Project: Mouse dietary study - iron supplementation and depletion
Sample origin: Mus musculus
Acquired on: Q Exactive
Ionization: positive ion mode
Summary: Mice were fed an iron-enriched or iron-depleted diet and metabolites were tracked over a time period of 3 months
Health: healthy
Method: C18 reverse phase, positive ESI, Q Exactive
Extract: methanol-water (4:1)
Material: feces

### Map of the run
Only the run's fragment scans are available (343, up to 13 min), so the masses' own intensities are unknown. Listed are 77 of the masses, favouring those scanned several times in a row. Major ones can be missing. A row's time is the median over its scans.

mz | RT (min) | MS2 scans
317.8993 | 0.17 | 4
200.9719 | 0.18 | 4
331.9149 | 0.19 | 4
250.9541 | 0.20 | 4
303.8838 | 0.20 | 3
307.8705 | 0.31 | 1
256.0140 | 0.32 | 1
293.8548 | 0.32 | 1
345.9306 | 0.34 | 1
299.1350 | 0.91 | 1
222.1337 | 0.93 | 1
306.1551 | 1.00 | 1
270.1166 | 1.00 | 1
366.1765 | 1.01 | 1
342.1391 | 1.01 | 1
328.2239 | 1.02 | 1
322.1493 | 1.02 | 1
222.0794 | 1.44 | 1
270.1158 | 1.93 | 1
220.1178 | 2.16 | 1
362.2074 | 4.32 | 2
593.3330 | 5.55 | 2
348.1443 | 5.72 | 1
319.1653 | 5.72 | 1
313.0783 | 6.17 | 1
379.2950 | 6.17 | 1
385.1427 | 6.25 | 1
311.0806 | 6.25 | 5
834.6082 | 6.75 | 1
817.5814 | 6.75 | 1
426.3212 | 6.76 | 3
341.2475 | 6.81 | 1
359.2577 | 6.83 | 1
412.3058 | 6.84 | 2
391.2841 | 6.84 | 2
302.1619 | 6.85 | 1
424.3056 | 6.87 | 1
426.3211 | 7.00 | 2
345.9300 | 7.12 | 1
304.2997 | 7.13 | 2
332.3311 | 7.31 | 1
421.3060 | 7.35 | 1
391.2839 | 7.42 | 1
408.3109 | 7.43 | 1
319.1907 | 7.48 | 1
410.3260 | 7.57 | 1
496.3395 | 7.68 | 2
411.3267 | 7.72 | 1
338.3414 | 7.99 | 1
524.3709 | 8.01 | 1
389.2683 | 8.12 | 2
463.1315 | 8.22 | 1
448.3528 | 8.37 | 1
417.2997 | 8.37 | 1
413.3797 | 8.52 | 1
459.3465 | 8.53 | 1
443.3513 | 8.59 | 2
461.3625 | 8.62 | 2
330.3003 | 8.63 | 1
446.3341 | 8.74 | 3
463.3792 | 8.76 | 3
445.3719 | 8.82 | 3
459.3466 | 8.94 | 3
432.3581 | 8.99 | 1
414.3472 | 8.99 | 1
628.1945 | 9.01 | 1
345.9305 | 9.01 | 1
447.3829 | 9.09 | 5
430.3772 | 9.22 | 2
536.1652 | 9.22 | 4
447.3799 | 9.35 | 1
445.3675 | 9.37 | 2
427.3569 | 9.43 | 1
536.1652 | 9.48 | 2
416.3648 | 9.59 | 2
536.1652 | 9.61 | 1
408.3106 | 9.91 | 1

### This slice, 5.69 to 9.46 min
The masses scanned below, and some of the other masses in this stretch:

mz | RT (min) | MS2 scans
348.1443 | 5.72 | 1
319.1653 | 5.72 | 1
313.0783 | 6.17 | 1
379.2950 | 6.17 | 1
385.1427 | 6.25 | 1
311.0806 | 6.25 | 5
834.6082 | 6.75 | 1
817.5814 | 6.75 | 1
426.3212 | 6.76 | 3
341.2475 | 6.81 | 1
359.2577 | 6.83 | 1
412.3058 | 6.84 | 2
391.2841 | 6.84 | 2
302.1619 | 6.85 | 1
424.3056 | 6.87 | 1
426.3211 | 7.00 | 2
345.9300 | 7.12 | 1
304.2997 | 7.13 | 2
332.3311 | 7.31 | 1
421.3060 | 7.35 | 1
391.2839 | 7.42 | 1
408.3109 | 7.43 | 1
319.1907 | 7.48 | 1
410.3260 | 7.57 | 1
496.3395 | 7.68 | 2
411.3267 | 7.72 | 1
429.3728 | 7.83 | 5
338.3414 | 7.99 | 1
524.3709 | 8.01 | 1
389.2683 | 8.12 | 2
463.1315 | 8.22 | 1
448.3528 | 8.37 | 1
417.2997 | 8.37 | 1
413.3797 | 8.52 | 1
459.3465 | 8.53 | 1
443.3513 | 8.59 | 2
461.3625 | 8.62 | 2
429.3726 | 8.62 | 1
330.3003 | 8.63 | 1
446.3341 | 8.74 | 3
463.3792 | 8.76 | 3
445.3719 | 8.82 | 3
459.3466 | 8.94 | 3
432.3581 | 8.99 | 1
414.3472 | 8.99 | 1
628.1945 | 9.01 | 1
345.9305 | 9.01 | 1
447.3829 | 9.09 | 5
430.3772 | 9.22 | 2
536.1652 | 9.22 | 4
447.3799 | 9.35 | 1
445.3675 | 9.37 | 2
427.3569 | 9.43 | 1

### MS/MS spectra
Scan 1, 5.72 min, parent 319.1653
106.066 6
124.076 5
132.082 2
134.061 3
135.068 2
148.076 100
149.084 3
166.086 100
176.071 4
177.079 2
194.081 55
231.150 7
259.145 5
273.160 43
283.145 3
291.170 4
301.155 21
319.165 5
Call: Likely formula C17H22N2O4 ([M+H]+, ion C17H23N2O4+). Confidence 0.95.

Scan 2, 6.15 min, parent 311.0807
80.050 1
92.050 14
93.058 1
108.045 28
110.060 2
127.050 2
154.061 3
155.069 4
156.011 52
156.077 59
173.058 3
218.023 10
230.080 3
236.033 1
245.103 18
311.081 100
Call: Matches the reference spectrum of Sulfadimethoxine. Formula C12H14N4O4S, ion [M+H]+, structure COc1cc(NS(=O)(=O)c2ccc(N)cc2)nc(OC)n1.

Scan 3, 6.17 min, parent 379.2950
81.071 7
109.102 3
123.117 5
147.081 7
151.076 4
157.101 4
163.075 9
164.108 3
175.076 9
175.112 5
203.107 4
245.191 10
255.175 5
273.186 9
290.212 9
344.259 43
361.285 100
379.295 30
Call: Peaks explained: 361.285 C22H37N2O2+, 344.259 C22H34NO2+, 290.212 C18H28NO2+, 245.191 C17H25O+, 175.076 C11H11O2+, 163.075 C10H11O2+. Likely formula C22H38N2O3 ([M+H]+, ion C22H39N2O3+). Confidence 0.90.

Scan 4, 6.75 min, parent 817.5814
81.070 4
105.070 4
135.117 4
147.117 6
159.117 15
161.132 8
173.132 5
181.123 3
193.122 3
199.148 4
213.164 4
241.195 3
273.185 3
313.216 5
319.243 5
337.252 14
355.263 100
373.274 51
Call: Composition C48H81O10+; not identified further. Confidence 1.00.

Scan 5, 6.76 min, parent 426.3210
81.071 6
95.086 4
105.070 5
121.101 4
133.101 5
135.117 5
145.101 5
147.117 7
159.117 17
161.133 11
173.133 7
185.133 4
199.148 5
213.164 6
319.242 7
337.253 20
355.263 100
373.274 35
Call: Likely Muricholic acid, CC(CCC(=O)O)C1CCC2C3C(O)C(O)C4CC(O)CCC4(C)C3CCC12C (C24H40O5, [M+NH4]+). Confidence 0.73.
Chance of each structure for C24H40O5 [M+NH4]+: Muricholic acid, CC(CCC(=O)O)C1CCC2C3C(O)C(O)C4CC(O)CCC4(C)C3CCC12C (0.73) | CC(CCC(=O)O)C1CCC2C3C(O)CC4CC(O)CCC4(C)C3C(O)CC12C (0.05) | other (0.22)

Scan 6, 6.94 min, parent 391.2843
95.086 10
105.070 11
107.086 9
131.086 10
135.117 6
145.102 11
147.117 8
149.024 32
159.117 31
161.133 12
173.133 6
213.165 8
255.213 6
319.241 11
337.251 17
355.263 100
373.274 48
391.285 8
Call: Peaks explained: 373.274 C24H37O3+, 355.263 C24H35O2+, 159.117 C12H15+, 149.024 C8H5O3+. Composition C24H39O4+; not identified further. Confidence 1.00.

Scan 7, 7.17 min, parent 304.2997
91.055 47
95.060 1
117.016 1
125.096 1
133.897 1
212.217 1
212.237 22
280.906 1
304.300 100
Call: [M]+ of C21H38N: Benzododecinium, CCCCCCCCCCCC[N+](C)(C)Cc1ccccc1, or an isomer much like it. Confidence 0.92.

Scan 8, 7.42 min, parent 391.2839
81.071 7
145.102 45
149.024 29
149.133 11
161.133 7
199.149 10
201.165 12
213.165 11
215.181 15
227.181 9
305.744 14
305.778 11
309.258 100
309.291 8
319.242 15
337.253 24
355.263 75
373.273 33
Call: Assigned product ions: 309.258 C23H33+, 149.024 C8H5O3+, 145.102 C11H13+. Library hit: 12-Ketolithocholic acid; C24H38O4; [M+H]+; CC(CCC(=O)O)C1CCC2C3CCC4CC(O)CCC4(C)C3CC(=O)C12C.

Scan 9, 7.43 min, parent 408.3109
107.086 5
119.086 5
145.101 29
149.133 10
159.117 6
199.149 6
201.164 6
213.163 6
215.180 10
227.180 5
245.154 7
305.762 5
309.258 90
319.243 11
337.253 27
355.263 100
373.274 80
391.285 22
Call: Appears at about the same time as scan 8, and together they fit one molecule, C24H38O4, as [M+H]+ there and [M+NH4]+ here. Formula C24H38O4, ion [M+NH4]+. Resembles 12-Ketolithocholic acid (C1(C(C)CCC(=O)O)CCC2C3CCC4CC(O)CCC4(C)C3CC(=O)C12C) but not peak for peak; possibly an isomer.

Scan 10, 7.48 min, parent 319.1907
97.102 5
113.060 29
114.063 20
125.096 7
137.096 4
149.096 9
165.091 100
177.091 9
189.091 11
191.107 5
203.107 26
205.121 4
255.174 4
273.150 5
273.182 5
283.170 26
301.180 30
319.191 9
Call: Composition C19H27O4+; not identified further. Confidence 1.00.

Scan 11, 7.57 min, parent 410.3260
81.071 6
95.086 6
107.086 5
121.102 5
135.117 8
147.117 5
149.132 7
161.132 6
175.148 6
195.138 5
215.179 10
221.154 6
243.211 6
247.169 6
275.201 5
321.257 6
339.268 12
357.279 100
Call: Fragments: 357.279 C24H37O2+, 339.268 C24H35O+, 215.179 C16H23+, 135.117 C10H15+. [M+NH4]+ of C24H40O4: ChenoDeoxyCholic acid, CC(CCC(=O)O)C1CCC2C3C(O)CC4CC(O)CCC4(C)C3CCC12C, or an isomer much like it. Confidence 0.92.

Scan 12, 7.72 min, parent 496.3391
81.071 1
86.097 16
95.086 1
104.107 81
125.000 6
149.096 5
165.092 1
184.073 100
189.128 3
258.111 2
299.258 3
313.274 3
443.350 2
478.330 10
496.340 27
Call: [M+H]+ of LPC 16:0, C24H50NO7P (rule-based lipid annotation).

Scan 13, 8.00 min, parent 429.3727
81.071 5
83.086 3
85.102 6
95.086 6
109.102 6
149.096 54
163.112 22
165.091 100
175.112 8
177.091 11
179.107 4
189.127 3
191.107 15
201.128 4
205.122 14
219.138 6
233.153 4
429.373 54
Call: Assigned ions: 205.122 C13H17O2+, 191.107 C12H15O2+, 177.091 C11H13O2+, 165.091 C10H13O2+, 163.112 C11H15O+, 149.096 C10H13O+. Composition C29H49O2+; not identified further. Confidence 0.98.

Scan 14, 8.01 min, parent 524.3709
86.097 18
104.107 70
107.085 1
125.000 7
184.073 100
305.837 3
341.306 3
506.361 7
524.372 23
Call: Assigned product ions: 506.361 C26H53NO6P+, 184.073 C5H15NO4P+, 125.000 C2H6O4P+, 104.107 C5H14NO+, 86.097 C5H12N+. LPC 18:0, C26H54NO7P, [M+H]+; lysophosphatidylcholine by its class-specific fragments.

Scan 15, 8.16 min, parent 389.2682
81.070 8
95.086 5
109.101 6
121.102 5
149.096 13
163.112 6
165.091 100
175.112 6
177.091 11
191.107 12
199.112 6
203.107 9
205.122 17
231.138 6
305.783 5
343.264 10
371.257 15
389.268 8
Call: Composition C24H37O4+; not identified further. Confidence 1.00. Likely class: Prenol lipids.

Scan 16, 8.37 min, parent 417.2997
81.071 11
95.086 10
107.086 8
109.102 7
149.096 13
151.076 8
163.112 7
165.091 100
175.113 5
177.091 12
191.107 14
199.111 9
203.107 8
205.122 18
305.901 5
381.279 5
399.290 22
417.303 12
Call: Fragments: 399.290 C26H39O3+, 205.122 C13H17O2+, 191.107 C12H15O2+, 165.091 C10H13O2+. Composition C26H41O4+; not identified further. Confidence 1.00.

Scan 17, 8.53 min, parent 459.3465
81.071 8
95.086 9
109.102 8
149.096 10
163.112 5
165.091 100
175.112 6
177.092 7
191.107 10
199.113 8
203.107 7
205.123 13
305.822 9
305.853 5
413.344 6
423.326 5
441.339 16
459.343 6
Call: Composition C29H47O4+; not identified further. Confidence 1.00.

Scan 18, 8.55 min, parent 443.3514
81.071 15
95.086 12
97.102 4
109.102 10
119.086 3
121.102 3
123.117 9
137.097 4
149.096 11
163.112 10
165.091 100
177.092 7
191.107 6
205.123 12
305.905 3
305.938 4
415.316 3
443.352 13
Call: Fragments: 165.091 C10H13O2+, 95.086 C7H11+, 81.071 C6H9+. Composition C29H47O3+; not identified further. Confidence 1.00.

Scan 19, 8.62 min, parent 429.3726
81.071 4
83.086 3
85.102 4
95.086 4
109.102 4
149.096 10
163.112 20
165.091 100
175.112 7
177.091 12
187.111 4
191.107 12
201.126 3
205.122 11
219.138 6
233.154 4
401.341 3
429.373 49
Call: Composition C29H49O2+; not identified further. Confidence 0.98. Likely class: Prenol lipids.

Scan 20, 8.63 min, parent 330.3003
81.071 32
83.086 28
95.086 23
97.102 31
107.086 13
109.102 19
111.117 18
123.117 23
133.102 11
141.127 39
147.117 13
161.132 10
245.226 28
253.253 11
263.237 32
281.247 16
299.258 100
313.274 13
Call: Composition C19H40NO3+; not identified further. Confidence 1.00.

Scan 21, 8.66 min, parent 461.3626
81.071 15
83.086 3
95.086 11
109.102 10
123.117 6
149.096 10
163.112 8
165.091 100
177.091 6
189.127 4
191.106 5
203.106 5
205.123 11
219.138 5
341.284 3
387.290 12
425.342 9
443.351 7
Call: Composition C29H49O4+; not identified further. Confidence 1.00.

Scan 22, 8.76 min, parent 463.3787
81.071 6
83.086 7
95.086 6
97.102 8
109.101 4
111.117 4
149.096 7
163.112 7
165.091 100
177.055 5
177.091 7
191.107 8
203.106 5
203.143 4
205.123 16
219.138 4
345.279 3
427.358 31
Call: Likely formula C29H50O4 ([M+H]+, ion C29H51O4+). Confidence 0.97.
Chance of each structure for C29H50O4 [M+H]+: Cc1c(C)c2c(c(C)c1O)CCC(C)(CCCC(C)CCCC(C)(O)CCCC(C)(C)O)O2 (0.24) | Cc1c(C)c2c(c(C)c1O)CCC(C)(CCCC(C)CC(O)CC(C)CCCC(C)(C)O)O2 (0.09) | other (0.67)

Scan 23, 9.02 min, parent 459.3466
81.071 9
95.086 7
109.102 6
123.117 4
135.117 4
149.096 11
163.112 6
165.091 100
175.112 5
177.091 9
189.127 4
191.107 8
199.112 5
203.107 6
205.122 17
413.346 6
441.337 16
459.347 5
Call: Peaks explained: 441.337 C29H45O3+, 205.122 C13H17O2+, 165.091 C10H13O2+, 149.096 C10H13O+. Composition C29H47O4+; not identified further. Confidence 1.00. Likely class: Prenol lipids.

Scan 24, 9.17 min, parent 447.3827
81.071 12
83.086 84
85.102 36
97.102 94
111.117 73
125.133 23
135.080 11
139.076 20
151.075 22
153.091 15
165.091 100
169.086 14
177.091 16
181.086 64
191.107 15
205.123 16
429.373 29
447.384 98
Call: Fragment formulas: 165.091 C10H13O2+, 111.117 C8H15+, 97.102 C7H13+, 83.086 C6H11+. Composition C29H51O3+; not identified further. Confidence 1.00.

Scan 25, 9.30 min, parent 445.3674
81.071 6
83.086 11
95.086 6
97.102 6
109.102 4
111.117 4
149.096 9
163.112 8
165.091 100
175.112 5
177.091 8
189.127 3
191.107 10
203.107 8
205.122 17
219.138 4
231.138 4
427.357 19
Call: Composition C29H49O3+; not identified further. Confidence 1.00.

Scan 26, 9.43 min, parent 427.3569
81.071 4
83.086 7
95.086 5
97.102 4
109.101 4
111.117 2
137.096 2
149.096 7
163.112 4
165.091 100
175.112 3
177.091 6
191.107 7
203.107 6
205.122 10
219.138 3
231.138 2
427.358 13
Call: Peaks explained: 205.122 C13H17O2+, 191.107 C12H15O2+, 165.091 C10H13O2+. Composition C29H47O2+; not identified further. Confidence 1.00.

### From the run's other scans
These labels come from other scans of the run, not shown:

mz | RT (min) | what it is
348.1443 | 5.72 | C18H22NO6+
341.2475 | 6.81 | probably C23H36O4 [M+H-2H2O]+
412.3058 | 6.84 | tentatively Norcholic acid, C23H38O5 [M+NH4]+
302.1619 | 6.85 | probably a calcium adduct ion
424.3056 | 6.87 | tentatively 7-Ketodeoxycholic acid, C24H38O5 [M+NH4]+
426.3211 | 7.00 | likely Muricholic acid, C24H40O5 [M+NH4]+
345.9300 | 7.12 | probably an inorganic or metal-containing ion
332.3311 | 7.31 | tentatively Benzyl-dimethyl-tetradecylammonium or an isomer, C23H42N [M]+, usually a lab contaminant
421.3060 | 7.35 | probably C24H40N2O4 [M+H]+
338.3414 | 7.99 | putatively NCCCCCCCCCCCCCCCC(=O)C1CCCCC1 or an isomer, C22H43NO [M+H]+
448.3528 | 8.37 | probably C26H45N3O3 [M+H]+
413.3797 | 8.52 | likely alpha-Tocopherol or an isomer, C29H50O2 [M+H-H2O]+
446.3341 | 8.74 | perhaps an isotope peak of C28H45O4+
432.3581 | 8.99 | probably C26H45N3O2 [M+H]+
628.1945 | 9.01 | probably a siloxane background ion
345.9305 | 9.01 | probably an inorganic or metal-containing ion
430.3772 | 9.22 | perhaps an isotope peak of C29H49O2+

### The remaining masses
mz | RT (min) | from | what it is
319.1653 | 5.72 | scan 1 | probably C17H22N2O4 [M+H]+
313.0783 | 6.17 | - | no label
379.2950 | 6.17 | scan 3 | probably C22H38N2O3 [M+H]+
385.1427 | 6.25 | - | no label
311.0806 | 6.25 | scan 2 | putatively Sulfadimethoxine, C12H14N4O4S [M+H]+, often an added standard
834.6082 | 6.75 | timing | probably [2M+NH4]+ of the molecule that gives 426.3212 (likely Muricholic acid)
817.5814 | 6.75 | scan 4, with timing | probably [2M+H]+ of the molecule that gives 426.3212 (likely Muricholic acid)
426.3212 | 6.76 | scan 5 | likely Muricholic acid, C24H40O5 [M+NH4]+
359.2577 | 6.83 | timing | probably [M+H-2H2O]+ of the molecule that gives 412.3058 (tentatively Norcholic acid)
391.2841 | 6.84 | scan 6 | C24H39O4+
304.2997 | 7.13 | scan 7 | Benzododecinium or an isomer, C21H38N [M]+, usually a lab contaminant
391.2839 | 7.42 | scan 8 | putatively 12-Ketolithocholic acid, C24H38O4 [M+H]+
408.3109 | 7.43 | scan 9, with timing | probably [M+NH4]+ of the molecule that gives 391.2839 (putatively 12-Ketolithocholic acid)
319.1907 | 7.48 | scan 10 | C19H27O4+
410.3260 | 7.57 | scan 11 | ChenoDeoxyCholic acid or an isomer, C24H40O4 [M+NH4]+
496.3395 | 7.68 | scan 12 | LPC 16:0, C24H50NO7P [M+H]+
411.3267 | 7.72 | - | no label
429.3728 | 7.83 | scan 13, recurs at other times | C29H49O2+ (perhaps background, or a peak's tail)
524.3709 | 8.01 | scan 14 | LPC 18:0, C26H54NO7P [M+H]+
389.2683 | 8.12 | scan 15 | C24H37O4+
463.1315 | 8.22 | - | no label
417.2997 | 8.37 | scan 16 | C26H41O4+
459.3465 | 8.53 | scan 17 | C29H47O4+
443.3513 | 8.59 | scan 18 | C29H47O3+
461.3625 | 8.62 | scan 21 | C29H49O4+
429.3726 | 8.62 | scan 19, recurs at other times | C29H49O2+ (perhaps background, or a peak's tail)
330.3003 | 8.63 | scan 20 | C19H40NO3+
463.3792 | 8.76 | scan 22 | probably C29H50O4 [M+H]+
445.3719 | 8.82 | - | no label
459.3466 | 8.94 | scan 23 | C29H47O4+
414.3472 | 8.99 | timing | probably [M+H-H2O]+ of the molecule that gives 432.3581 (C26H45N3O2)
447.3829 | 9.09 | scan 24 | C29H51O3+
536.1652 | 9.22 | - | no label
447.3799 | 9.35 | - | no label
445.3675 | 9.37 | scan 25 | C29H49O3+
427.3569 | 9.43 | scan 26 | C29H47O2+

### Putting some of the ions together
- At 6.76 min, 3 masses probably come from one molecule, likely Muricholic acid (C24H40O5): 426.3212 [M+NH4]+, 817.5814 [2M+H]+ and 834.6082 [2M+NH4]+.
- At 6.84 min, 2 masses probably come from one molecule, tentatively Norcholic acid (C23H38O5): 412.3058 [M+NH4]+ and 359.2577 [M+H-2H2O]+.
- At 7.42 min, 2 masses probably come from one molecule, putatively 12-Ketolithocholic acid (C24H38O4): 391.2839 [M+H]+ and 408.3109 [M+NH4]+.
- At 8.99 min, 2 masses probably come from one molecule, C26H45N3O2: 432.3581 [M+H]+ and 414.3472 [M+H-H2O]+.